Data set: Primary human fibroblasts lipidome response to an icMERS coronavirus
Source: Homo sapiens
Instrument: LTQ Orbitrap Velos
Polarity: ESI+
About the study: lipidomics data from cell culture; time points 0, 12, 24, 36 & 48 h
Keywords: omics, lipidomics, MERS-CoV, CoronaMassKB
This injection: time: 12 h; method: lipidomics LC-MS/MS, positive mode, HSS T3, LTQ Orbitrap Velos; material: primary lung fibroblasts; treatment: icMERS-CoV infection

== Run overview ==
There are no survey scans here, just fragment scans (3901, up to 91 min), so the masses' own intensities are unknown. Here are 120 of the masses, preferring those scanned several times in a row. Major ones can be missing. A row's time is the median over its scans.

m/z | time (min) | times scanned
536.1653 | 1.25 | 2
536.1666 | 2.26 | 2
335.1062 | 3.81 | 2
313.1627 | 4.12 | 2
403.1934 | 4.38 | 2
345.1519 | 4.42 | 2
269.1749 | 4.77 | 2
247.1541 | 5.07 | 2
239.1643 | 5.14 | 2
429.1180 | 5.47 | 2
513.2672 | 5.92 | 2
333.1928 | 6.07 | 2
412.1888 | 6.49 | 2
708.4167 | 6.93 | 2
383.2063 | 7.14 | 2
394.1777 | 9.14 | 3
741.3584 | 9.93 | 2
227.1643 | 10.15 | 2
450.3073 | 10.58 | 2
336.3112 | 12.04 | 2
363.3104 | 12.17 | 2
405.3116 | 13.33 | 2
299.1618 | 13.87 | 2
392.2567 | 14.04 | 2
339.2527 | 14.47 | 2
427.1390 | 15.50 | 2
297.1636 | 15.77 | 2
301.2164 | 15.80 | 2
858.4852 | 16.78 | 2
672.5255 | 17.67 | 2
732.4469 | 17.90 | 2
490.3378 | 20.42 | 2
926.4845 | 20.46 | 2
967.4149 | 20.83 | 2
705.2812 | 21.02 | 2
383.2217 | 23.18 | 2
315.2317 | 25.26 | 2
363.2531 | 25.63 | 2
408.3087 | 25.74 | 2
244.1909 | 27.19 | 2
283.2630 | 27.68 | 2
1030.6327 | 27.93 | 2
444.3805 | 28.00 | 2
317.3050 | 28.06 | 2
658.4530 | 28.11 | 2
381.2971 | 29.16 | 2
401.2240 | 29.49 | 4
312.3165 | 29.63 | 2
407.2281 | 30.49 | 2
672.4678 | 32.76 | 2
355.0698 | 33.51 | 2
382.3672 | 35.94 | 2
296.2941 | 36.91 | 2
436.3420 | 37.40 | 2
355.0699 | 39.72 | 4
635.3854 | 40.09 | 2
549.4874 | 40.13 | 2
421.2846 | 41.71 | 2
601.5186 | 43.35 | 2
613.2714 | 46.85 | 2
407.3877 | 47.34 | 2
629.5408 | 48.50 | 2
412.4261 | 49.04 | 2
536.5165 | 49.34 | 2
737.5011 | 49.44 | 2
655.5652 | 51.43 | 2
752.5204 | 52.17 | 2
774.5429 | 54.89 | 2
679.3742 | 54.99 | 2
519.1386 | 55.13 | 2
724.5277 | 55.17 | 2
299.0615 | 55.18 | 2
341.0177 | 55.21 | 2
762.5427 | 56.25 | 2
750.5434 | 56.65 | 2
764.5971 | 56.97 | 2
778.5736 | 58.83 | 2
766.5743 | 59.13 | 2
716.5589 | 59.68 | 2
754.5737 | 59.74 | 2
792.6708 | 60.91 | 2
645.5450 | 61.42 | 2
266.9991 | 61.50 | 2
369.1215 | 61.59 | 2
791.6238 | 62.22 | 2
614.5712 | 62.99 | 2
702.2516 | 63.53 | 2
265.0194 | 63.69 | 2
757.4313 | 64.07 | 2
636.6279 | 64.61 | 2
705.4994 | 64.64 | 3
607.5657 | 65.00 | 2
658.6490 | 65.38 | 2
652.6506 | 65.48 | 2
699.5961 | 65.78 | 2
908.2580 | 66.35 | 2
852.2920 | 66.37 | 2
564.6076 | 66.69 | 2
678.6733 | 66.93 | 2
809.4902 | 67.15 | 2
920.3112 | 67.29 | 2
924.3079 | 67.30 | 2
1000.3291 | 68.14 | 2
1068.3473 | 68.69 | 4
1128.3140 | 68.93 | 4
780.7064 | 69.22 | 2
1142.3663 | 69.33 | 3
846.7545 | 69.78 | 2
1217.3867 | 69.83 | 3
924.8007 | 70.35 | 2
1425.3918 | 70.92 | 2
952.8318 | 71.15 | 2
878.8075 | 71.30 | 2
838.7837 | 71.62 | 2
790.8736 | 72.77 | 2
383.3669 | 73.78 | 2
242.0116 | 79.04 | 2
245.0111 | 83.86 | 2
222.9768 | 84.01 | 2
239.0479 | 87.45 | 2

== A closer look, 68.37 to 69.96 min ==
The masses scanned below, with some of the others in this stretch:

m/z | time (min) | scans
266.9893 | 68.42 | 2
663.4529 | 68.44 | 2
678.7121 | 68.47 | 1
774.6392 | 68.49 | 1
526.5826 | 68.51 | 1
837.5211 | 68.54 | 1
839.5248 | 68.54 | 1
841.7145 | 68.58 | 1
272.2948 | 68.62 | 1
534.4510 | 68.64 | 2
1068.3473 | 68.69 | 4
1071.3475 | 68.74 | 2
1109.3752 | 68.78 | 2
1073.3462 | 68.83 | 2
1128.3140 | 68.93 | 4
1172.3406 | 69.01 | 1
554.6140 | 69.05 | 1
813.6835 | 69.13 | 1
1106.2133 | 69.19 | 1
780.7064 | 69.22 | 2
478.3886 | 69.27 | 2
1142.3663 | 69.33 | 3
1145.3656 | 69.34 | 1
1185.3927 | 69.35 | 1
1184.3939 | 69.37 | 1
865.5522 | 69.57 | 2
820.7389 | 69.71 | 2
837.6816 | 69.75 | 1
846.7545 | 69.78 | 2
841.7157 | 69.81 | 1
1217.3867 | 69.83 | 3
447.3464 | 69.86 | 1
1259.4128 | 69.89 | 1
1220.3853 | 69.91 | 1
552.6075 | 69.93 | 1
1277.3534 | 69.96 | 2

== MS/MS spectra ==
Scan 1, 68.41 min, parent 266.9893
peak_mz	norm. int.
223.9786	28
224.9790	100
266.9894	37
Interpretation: Reads as inorganic or metal-containing ion. Estimated probability 0.80.

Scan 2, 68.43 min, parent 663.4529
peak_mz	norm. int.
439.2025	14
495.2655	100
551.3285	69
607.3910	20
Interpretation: [M+H]+ of C42H63O4P, probably Tris(2,4-di-tert-butylphenyl)phosphate, CC(C)(C)c1ccc(OP(=O)(Oc2ccc(C(C)(C)C)cc2C(C)(C)C)Oc2ccc(C(C)(C)C)cc2C(C)(C)C)c(C(C)(C)C)c1. Estimated probability 0.80.
Possible structures for C42H63O4P [M+H]+ (probability): Tris(2,4-di-tert-butylphenyl)phosphate, CC(C)(C)c1ccc(OP(=O)(Oc2ccc(C(C)(C)C)cc2C(C)(C)C)Oc2ccc(C(C)(C)C)cc2C(C)(C)C)c(C(C)(C)C)c1, p=0.80; tris(3,5-ditert-butylphenyl) phosphate, CC(C)(C)c1cc(OP(=O)(Oc2cc(C(C)(C)C)cc(C(C)(C)C)c2)Oc2cc(C(C)(C)C)cc(C(C)(C)C)c2)cc(C(C)(C)C)c1, p=0.04; none of these, p=0.16
Peak formulas, by exact mass: 439.2025: C26H32O4P+; 495.2655: C30H40O4P+; 551.3285: C34H48O4P+; 607.3910: C38H56O4P+ (loss of C4H8)

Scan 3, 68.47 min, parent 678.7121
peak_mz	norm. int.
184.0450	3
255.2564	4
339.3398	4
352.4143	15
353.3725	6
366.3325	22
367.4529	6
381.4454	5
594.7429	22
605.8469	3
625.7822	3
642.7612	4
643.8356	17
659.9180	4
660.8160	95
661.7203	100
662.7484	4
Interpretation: Reads as inorganic or metal-containing ion. This scan alone may not settle the call. Estimated probability 0.69.

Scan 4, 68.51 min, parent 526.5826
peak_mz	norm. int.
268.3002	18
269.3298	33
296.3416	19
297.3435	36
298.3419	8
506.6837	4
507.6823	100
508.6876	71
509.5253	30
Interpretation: Reads as inorganic or metal-containing ion. This scan alone may not settle the call. Estimated probability 0.78.

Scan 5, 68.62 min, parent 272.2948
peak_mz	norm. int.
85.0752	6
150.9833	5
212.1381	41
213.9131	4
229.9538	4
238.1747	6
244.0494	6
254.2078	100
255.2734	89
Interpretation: Best ion formula, uncertain: C17H38NO+. This scan alone may not settle the call. Much of the strong signal is not assigned to this ion.

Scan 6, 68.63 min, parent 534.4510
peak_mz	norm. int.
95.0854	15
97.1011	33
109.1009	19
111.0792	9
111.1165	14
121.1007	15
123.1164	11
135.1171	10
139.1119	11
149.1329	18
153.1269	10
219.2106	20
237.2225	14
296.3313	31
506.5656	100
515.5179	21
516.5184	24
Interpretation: Best ion formula, uncertain: C33H60NO4+. Estimated probability 0.70.
Peak formulas, by exact mass: 95.0854: C7H11+; 97.1011: C7H13+; 109.1009: C8H13+; 111.1165: C8H15+; 121.1007: C9H13+; 123.1164: C9H15+; 135.1171: C10H15+; 139.1119: C9H15O+; 149.1329: C11H17+; 153.1269: C10H17O+; 219.2106: C16H27+; 296.3313: C20H42N+

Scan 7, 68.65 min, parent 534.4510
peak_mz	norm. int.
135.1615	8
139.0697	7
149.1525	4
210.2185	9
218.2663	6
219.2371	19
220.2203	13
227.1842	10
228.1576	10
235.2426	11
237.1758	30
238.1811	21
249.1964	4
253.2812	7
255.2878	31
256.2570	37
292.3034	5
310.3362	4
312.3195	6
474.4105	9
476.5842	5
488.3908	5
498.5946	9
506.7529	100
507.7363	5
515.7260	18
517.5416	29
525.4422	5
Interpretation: Best ion formula, uncertain: C33H60NO4+. This scan alone may not settle the call.

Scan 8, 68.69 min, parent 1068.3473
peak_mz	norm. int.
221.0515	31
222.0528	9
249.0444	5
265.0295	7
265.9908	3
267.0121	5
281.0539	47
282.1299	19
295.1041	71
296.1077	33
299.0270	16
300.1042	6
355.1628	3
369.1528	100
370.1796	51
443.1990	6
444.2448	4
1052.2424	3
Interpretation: Reads as siloxane background ion. This scan alone may not settle the call. Estimated probability 0.93.

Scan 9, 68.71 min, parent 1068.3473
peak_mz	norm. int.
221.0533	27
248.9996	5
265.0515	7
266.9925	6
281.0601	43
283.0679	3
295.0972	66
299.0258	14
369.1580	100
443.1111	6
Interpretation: Reads as siloxane background ion. This scan alone may not settle the call. Estimated probability 0.93.

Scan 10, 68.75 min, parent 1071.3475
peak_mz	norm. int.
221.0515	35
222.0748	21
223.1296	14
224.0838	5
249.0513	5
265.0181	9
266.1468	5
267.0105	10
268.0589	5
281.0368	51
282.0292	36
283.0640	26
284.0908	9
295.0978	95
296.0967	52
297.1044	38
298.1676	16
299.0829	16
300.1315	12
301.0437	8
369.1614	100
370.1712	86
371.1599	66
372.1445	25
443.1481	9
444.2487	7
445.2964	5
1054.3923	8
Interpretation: Reads as siloxane background ion. This scan alone may not settle the call. Estimated probability 0.93.

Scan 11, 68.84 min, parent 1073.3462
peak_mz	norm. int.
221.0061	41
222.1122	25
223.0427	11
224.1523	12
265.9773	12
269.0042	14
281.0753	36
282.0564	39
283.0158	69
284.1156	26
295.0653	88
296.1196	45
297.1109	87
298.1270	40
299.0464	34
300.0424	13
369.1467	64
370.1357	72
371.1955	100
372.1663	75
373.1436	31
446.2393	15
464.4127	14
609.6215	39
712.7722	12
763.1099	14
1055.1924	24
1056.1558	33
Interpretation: Reads as siloxane background ion. This scan alone may not settle the call. Estimated probability 0.93.

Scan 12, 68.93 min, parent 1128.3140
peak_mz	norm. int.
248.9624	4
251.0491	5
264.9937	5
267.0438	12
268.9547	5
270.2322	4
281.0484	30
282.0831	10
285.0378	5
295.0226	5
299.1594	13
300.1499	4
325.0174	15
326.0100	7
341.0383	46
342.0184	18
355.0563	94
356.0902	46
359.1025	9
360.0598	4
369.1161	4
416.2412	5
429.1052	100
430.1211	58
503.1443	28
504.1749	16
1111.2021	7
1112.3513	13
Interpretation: Reads as siloxane background ion. This scan alone may not settle the call. Estimated probability 0.93.

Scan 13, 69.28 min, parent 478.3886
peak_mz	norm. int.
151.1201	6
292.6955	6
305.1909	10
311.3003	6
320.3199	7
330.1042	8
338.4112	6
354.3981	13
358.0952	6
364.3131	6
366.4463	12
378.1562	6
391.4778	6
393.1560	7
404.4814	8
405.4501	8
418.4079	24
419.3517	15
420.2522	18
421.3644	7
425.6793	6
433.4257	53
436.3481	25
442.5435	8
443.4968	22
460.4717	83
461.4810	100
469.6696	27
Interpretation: Best ion formula, uncertain: C29H52NO4+. Much of the strong signal is not assigned to this ion.

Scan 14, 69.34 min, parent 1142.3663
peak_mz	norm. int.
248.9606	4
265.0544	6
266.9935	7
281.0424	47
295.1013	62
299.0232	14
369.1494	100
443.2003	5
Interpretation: Reads as siloxane background ion. This scan alone may not settle the call. Estimated probability 0.93.

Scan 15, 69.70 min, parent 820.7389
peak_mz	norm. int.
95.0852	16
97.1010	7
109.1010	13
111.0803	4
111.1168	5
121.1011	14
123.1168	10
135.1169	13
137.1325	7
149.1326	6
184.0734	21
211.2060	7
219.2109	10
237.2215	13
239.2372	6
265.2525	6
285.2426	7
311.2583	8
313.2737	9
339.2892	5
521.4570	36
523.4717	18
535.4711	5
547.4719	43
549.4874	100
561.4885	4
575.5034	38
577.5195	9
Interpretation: triacylglycerol; TG 48:2; C51H94O6; [M+NH4]+. Sum composition; the individual chains are not resolved.
Peak formulas, by exact mass: 95.0852: C7H11+; 97.1010: C7H13+; 109.1010: C8H13+; 111.0803: C7H11O+; 111.1168: C8H15+; 121.1011: C9H13+; 123.1168: C9H15+; 135.1169: C10H15+; 137.1325: C10H17+; 149.1326: C11H17+; 211.2060: C14H27O+; 219.2109: C16H27+; 237.2215: C16H29O+; 239.2372: C16H31O+; 265.2525: C18H33O+; 285.2426: C17H33O3+; 311.2583: C19H35O3+; 313.2737: C19H37O3+; 339.2892: C21H39O3+; 521.4570: C33H61O4+; 523.4717: C33H63O4+; 535.4711: C34H63O4+; 547.4719: C35H63O4+; 549.4874: C35H65O4+; 575.5034: C37H67O4+; 577.5195: C37H69O4+

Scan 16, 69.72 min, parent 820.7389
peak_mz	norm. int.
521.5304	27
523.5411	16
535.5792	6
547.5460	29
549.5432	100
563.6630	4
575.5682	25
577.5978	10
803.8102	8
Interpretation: Best ion formula, uncertain: C51H98NO6+.

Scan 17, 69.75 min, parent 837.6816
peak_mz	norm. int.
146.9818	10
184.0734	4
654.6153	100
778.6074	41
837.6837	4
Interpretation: Probably SM 42:1;O2, C47H95N2O6P, as [M+Na]+. Estimated probability 0.83.
Peak formulas, by exact mass: 146.9818: C2H5NaO4P+; 654.6153: C42H81NNaO2+; 778.6074: C44H86NNaO6P+ (loss of C3H9N); 837.6837: precursor

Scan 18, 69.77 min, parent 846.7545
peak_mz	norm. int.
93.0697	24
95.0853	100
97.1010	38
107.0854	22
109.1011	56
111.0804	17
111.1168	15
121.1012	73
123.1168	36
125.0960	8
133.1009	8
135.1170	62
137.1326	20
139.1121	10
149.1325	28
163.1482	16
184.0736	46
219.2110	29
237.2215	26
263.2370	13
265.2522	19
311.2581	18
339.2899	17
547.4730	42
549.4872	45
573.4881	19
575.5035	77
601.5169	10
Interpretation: Lipid: TG 50:3 (C53H96O6, [M+NH4]+). Only the total of carbons and double bonds is known.
Peak formulas, by exact mass: 93.0697: C7H9+; 95.0853: C7H11+; 97.1010: C7H13+; 107.0854: C8H11+; 109.1011: C8H13+; 111.0804: C7H11O+; 111.1168: C8H15+; 121.1012: C9H13+; 123.1168: C9H15+; 125.0960: C8H13O+; 133.1009: C10H13+; 135.1170: C10H15+; 137.1326: C10H17+; 139.1121: C9H15O+; 149.1325: C11H17+; 163.1482: C12H19+; 219.2110: C16H27+; 237.2215: C16H29O+; 263.2370: C18H31O+; 265.2522: C18H33O+; 311.2581: C19H35O3+; 339.2899: C21H39O3+; 547.4730: C35H63O4+; 549.4872: C35H65O4+; 573.4881: C37H65O4+; 575.5035: C37H67O4+; 601.5169: C39H69O4+

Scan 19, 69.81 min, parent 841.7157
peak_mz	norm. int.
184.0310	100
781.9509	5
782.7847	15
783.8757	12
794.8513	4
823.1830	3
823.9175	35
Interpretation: Best ion formula, uncertain: C49H98N2O6P+. Estimated probability 0.51.

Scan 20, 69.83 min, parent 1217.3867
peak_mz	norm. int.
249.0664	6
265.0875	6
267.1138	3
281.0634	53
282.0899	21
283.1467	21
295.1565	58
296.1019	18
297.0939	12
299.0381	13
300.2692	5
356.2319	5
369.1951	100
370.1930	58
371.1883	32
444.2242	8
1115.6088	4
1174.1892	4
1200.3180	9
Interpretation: Reads as siloxane background ion. This scan alone may not settle the call. Estimated probability 0.93.

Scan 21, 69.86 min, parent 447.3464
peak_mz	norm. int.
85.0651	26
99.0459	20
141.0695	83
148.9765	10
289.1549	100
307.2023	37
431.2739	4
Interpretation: By mass alone: 141.0695 C11H9+, 85.0651 C5H9O+. No formula scored well. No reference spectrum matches.

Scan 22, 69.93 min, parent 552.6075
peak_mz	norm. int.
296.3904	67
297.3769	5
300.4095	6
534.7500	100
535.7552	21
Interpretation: Best ion formula, uncertain: C37H78NO+. This scan alone may not settle the call.

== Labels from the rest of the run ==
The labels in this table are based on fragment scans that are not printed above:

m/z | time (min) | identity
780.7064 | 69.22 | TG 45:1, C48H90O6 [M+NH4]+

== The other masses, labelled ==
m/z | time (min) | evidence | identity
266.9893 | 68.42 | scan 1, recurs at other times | probably an inorganic or metal-containing ion (perhaps background, or a peak's tail)
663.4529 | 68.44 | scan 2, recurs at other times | likely Tris(2,4-di-tert-butylphenyl)phosphate, C42H63O4P [M+H]+, usually a lab contaminant (perhaps background, or a peak's tail)
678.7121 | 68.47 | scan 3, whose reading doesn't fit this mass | unknown
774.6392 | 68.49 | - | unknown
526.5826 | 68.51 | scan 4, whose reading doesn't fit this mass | unknown
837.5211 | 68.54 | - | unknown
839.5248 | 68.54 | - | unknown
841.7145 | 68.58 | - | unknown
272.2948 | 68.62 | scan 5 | tentatively C17H38NO+ (the spectrum may be mixed)
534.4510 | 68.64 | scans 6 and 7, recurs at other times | tentatively C33H60NO4+ (perhaps background, or a peak's tail)
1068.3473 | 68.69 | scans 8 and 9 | probably a siloxane background ion
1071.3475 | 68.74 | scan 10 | probably a siloxane background ion
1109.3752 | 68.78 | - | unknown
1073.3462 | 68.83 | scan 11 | probably a siloxane background ion
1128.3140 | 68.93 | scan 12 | probably a siloxane background ion
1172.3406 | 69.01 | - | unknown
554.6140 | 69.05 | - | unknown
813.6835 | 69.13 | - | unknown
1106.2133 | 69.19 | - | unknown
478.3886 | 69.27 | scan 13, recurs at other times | tentatively C29H52NO4+ (the spectrum may be mixed) (perhaps background, or a peak's tail)
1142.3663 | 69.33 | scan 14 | probably a siloxane background ion
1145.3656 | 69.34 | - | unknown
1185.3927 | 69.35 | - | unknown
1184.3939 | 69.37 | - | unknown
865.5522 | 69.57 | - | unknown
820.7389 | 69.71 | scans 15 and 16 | TG 48:2, C51H94O6 [M+NH4]+
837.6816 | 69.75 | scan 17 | likely SM 42:1;O2, C47H95N2O6P [M+Na]+
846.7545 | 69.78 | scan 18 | TG 50:3, C53H96O6 [M+NH4]+
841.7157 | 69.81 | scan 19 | tentatively C49H98N2O6P+
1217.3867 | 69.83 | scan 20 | probably a siloxane background ion
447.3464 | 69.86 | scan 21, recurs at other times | unknown (perhaps background, or a peak's tail)
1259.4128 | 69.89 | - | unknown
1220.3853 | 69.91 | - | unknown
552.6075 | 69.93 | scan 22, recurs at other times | tentatively C37H78NO+ (perhaps background, or a peak's tail)
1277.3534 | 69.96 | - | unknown